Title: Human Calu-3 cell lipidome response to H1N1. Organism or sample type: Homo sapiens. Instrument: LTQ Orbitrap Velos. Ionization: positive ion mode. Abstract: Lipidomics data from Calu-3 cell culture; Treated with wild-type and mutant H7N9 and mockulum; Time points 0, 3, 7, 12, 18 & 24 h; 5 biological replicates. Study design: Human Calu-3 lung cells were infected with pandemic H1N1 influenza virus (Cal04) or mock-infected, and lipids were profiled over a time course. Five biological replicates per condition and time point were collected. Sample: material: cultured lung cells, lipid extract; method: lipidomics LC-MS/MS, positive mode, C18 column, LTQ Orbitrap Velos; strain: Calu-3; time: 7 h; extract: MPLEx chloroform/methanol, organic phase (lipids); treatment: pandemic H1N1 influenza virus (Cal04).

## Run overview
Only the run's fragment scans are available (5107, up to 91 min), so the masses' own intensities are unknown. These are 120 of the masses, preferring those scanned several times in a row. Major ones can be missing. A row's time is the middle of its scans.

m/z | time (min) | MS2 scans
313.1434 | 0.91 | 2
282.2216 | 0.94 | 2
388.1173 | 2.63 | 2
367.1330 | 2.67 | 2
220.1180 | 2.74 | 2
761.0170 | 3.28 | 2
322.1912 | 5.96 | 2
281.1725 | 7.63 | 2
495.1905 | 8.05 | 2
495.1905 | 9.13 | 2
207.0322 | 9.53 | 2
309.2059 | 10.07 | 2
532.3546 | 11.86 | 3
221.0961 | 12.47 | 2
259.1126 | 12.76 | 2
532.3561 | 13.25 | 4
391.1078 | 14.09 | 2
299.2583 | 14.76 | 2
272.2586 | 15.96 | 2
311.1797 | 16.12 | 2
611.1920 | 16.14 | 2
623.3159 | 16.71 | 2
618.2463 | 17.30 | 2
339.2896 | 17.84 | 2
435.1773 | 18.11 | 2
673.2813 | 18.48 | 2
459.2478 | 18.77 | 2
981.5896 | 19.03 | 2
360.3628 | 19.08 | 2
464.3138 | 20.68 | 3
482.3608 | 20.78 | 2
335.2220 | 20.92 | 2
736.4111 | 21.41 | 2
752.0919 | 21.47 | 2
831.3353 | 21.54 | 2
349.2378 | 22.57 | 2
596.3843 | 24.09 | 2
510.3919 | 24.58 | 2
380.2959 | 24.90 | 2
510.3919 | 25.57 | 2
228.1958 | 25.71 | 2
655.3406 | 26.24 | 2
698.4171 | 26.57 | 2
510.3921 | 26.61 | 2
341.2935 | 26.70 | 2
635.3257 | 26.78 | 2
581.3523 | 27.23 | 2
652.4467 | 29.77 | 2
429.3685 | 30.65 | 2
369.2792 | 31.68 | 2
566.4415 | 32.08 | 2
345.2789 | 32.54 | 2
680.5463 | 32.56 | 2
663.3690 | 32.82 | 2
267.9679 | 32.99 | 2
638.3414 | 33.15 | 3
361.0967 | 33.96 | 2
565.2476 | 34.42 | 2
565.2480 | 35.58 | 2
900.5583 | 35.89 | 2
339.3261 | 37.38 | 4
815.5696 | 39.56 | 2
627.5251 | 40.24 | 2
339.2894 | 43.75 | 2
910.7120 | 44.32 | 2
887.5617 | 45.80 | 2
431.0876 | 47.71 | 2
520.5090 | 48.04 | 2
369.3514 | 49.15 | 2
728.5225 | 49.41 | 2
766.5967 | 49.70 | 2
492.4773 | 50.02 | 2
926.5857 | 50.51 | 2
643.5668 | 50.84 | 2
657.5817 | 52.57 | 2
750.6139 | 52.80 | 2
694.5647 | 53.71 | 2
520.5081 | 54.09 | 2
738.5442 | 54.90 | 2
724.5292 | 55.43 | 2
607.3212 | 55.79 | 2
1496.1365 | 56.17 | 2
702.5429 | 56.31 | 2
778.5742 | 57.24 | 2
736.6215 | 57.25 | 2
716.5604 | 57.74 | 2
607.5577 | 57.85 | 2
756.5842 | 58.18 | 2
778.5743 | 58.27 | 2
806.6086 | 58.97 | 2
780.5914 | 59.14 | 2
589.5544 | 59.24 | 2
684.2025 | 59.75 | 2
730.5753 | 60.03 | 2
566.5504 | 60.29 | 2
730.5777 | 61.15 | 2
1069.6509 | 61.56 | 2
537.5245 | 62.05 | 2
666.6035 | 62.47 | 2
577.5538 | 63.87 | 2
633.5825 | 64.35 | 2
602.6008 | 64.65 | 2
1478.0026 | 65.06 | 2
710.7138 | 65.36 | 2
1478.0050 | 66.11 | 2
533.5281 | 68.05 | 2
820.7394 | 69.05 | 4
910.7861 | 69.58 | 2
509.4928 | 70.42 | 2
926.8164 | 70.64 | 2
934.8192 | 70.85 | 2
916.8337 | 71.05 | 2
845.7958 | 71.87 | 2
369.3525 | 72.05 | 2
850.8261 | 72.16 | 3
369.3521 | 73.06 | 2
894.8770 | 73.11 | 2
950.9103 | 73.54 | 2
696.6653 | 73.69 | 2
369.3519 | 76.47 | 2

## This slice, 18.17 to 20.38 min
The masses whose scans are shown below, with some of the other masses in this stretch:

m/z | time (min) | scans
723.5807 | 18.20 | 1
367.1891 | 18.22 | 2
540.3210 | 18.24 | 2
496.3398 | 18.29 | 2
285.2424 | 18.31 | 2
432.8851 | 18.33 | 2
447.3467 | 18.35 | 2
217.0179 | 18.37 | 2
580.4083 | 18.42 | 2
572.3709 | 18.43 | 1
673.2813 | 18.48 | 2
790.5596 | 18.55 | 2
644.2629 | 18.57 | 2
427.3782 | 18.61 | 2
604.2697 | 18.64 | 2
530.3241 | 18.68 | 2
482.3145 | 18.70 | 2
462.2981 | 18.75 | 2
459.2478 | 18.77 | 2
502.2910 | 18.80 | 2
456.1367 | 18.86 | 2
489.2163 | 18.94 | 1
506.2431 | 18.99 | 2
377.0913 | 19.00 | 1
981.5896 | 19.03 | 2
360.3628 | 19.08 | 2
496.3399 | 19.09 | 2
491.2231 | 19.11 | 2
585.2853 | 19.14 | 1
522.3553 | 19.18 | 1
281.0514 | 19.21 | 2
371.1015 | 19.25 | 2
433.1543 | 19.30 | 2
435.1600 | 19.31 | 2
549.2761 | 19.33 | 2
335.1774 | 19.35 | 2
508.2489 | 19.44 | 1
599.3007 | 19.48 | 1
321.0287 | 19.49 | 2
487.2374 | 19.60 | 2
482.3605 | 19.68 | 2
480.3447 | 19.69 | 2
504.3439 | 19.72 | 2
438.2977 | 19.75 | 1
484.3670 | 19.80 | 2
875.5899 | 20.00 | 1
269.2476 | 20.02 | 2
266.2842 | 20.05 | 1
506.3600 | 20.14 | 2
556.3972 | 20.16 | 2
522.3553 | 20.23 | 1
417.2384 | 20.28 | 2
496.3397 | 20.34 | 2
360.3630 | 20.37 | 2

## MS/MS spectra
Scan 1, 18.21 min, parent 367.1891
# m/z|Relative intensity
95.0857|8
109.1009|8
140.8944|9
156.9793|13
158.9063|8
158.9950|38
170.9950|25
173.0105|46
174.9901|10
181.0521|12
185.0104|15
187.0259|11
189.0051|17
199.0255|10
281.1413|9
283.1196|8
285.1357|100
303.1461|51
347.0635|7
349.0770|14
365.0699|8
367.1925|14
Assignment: Small ions: 109.1009 C8H13+, 95.0857 C7H11+. No confident formula. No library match.

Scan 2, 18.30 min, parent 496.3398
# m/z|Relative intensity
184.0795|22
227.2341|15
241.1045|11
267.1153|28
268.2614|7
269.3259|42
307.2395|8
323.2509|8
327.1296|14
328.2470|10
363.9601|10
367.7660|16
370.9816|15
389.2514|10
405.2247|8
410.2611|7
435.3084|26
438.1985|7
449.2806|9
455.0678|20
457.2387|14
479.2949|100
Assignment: Best ion formula, uncertain: C24H51NO7P+. Some main peaks are unassigned, so the spectrum may be mixed.

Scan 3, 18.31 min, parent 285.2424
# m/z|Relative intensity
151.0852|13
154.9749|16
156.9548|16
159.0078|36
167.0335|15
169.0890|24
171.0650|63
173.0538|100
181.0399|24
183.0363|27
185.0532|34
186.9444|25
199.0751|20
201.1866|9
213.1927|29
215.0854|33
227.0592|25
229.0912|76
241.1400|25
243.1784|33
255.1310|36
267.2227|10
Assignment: Composition C17H33O3+; not identified further. A better scan would help confirm this. Some main peaks are unassigned, so the spectrum may be mixed.

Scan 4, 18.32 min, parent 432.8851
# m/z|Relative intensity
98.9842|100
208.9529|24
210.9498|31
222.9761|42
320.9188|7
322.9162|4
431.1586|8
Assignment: Reads as inorganic or metal-containing ion. (p = 0.80)

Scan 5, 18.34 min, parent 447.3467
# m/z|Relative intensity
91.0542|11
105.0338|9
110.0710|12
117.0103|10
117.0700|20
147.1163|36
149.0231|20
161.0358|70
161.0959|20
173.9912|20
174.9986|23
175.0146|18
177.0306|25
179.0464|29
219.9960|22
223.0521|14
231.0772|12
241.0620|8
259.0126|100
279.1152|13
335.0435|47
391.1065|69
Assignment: Small ions: 147.1163 C11H15+, 117.0700 C9H9+, 110.0710 C5H8N3+, 91.0542 C7H7+. No confident formula. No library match.

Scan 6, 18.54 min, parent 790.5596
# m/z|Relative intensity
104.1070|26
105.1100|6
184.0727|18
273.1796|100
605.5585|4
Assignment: Best ion formula, uncertain: C42H81NO10P+. Some main peaks are unassigned, so the spectrum may be mixed.

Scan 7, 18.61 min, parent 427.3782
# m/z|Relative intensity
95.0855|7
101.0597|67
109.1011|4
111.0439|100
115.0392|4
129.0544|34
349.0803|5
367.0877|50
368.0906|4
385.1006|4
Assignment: Likely formula C26H50O4 ([M+H]+, ion C26H51O4+). (p = 0.95).
Assigned peaks:
95.0855: C7H11+
101.0597: C5H9O2+
109.1011: C8H13+
111.0439: C6H7O2+
115.0392: C5H7O3+
129.0544: C6H9O3+
Structure candidates for C26H50O4 [M+H]+, most likely first:
bis(8-methylnonyl) hexanedioate, CC(C)CCCCCCCOC(=O)CCCCC(=O)OCCCCCCCC(C)C: 0.21
didecyl hexanedioate, CCCCCCCCCCOC(=O)CCCCC(=O)OCCCCCCCCCC: 0.08
bis(5-methyl-2-propan-2-ylhexyl) hexanedioate, CC(C)CCC(COC(=O)CCCCC(=O)OCC(CCC(C)C)C(C)C)C(C)C: 0.03
none of these: 0.68

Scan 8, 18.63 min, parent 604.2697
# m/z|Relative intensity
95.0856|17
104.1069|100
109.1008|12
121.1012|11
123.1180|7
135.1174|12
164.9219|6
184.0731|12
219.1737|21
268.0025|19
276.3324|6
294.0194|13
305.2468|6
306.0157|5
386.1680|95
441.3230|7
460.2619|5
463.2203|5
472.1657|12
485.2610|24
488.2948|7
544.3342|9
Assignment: Small ions: 135.1174 C10H15+, 121.1012 C9H13+, 109.1008 C8H13+, 104.1069 C5H14NO+, 95.0856 C7H11+. No confident formula. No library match.

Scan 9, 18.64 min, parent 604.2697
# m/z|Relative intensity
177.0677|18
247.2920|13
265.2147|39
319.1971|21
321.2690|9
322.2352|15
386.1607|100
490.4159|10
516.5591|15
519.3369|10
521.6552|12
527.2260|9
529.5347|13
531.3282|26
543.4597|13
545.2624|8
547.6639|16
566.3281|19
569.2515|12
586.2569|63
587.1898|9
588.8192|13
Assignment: No confident formula. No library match.

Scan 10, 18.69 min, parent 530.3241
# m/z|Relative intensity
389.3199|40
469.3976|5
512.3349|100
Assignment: Composition C27H49NO7P+; not identified further. A better scan would help confirm this. Some main peaks are unassigned, so the spectrum may be mixed.

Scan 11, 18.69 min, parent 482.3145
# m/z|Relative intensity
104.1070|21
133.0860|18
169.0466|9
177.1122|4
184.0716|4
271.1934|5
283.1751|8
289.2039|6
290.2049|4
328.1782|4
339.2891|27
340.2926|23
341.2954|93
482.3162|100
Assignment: Losses from the precursor: C2H8NO4P to 341.2954. Small ions: 133.0860 C6H13O3+, 104.1070 C5H14NO+. No confident formula. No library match.

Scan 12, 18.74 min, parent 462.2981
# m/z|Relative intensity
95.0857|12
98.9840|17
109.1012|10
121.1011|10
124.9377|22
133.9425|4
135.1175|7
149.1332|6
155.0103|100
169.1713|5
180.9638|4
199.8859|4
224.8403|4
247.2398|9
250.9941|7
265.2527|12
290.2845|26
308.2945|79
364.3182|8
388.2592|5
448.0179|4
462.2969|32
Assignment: Best ion formula, uncertain: C23H45NO6P+. This ion alone may not settle the call. (p = 0.61).
Assigned peaks:
95.0857: C7H11+
98.9840: H4O4P+
109.1012: C8H13+
121.1011: C9H13+
135.1175: C10H15+
149.1332: C11H17+
155.0103: C3H8O5P+
265.2527: C18H33O+
290.2845: C20H36N+
308.2945: C20H38NO+
388.2592: C20H39NO4P+ loss of C3H6O2
462.2969: precursor

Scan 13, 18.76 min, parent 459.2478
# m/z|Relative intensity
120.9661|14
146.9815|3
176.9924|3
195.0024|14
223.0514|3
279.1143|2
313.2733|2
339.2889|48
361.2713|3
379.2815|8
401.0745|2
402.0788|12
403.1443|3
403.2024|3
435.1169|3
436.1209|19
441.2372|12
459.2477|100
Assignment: Best ion formula, uncertain: C21H41NaO7P+.

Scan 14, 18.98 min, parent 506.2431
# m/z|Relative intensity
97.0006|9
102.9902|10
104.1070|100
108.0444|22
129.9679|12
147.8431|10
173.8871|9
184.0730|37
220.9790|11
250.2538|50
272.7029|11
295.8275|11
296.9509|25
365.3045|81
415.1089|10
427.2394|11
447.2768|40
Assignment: Small ions: 108.0444 C6H6NO+, 104.1070 C5H14NO+. No confident formula. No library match.

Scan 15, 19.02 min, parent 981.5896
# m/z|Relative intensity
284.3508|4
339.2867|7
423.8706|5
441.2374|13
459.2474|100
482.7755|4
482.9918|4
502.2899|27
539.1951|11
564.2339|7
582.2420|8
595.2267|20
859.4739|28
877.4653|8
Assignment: A weak lead: LPE 18:1, C23H46NO7P, [2M+Na]+. This ion alone may not settle the call. (p = 0.65).
Assigned peaks:
339.2867: C19H40NaO3+
502.2899: C23H46NNaO7P+
564.2339: C21H44NO12P2+

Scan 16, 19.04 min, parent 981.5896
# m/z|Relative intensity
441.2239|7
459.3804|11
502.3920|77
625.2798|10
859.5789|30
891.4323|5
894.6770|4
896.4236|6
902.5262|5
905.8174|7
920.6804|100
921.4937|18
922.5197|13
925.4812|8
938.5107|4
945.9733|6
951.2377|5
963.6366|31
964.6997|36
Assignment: Best ion formula, uncertain: C46H92N2NaO14P2+. This ion alone may not settle the call. Some main peaks are unassigned, so the spectrum may be mixed.

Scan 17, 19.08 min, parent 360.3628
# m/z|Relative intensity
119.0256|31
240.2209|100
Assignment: Composition C25H46N+; not identified further. A better scan would help confirm this.

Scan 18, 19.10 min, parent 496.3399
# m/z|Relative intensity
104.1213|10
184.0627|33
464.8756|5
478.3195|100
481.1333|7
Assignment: Composition C24H51NO7P+; not identified further. A better scan would help confirm this. Some main peaks are unassigned, so the spectrum may be mixed.

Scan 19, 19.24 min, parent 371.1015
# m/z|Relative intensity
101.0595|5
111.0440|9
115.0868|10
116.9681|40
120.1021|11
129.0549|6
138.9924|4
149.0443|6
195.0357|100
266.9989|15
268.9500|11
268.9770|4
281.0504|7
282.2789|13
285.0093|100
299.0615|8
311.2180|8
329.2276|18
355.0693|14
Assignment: Reads as siloxane background ion. A better scan would help confirm this. (p = 0.93)

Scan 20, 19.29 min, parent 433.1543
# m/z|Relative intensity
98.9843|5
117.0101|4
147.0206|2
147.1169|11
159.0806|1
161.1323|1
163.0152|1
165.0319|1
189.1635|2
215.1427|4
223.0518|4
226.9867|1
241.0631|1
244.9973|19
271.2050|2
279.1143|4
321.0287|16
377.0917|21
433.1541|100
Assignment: Losses from the precursor: C4H8 to 377.0917. Small ions: 147.1169 C11H15+. No confident formula. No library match.

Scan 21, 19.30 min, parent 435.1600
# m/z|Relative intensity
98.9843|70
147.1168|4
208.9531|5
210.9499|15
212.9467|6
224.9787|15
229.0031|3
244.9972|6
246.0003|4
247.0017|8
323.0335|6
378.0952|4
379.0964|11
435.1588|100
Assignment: Losses from the precursor: C4H8 to 379.0964. Small ions: 147.1168 C11H15+. No confident formula. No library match.

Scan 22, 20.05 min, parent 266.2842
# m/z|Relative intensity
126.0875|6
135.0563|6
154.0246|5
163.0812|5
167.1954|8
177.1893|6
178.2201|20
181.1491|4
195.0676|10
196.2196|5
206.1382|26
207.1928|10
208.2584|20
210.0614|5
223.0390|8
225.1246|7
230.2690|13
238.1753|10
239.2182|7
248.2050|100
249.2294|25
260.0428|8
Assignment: Best ion formula, uncertain: C18H36N+. Some main peaks are unassigned, so the spectrum may be mixed.

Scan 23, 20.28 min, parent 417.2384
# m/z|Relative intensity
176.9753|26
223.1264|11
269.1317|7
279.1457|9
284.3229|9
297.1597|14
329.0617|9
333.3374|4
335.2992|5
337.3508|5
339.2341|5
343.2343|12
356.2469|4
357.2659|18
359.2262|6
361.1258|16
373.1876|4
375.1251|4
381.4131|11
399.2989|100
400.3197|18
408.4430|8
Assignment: Composition C19H39NaO6P+; not identified further. A better scan would help confirm this.

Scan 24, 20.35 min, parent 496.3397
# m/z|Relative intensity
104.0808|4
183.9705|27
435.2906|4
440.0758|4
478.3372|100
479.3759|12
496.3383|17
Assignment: Composition C24H51NO7P+; not identified further. A better scan would help confirm this. Some main peaks are unassigned, so the spectrum may be mixed.

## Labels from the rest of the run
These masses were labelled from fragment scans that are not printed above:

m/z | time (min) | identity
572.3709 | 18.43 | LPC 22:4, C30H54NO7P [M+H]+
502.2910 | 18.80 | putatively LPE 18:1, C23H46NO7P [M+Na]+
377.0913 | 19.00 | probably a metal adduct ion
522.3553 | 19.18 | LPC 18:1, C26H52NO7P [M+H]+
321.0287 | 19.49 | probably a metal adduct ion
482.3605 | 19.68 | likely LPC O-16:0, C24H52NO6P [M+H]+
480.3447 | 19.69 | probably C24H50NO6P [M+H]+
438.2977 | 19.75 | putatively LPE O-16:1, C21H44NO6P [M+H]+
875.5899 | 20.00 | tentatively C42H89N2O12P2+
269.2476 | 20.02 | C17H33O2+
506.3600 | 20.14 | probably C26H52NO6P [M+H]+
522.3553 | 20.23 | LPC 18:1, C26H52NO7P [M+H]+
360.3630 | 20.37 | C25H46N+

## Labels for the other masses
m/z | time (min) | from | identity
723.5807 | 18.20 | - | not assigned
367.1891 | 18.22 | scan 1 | not assigned
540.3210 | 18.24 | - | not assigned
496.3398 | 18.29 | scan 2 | tentatively C24H51NO7P+ (the spectrum may be mixed)
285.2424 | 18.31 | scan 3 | probably C17H33O3+ (the spectrum may be mixed)
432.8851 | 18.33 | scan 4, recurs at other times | probably an inorganic or metal-containing ion (perhaps background, or a peak's tail)
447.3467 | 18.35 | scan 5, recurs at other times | not assigned (perhaps background, or a peak's tail)
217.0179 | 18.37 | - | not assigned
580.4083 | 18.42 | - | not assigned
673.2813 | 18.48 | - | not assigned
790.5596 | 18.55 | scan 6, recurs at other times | tentatively C42H81NO10P+ (the spectrum may be mixed) (perhaps background, or a peak's tail)
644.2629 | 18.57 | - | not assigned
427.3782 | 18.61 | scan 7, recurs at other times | probably C26H50O4 [M+H]+ (perhaps background, or a peak's tail)
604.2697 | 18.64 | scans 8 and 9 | not assigned
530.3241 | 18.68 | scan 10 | probably C27H49NO7P+ (the spectrum may be mixed)
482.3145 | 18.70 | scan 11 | not assigned
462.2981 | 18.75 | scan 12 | tentatively C23H45NO6P+
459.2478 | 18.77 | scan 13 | tentatively C21H41NaO7P+
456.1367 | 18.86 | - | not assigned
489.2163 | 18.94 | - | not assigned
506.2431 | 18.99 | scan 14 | not assigned
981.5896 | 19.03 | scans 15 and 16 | tentatively LPE 18:1, C23H46NO7P [2M+Na]+
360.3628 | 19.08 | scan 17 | probably C25H46N+
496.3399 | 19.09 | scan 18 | probably C24H51NO7P+ (the spectrum may be mixed)
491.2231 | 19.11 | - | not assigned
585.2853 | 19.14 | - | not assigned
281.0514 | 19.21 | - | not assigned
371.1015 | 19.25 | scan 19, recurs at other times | probably a siloxane background ion (perhaps background, or a peak's tail)
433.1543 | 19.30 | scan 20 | not assigned
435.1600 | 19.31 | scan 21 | not assigned
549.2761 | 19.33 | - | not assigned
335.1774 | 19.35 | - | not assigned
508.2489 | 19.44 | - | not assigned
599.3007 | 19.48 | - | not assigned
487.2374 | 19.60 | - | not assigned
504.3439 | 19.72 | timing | probably [M+Na]+ of the molecule that gives 482.3605 (likely LPC O-16:0)
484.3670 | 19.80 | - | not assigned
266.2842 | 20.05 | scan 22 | tentatively C18H36N+ (the spectrum may be mixed)
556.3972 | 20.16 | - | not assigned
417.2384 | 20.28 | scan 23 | probably C19H39NaO6P+
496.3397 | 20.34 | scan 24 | probably C24H51NO7P+ (the spectrum may be mixed)

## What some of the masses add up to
- At 19.68 min, 2 masses probably come from one molecule, likely LPC O-16:0 (C24H52NO6P): 482.3605 [M+H]+ and 504.3439 [M+Na]+.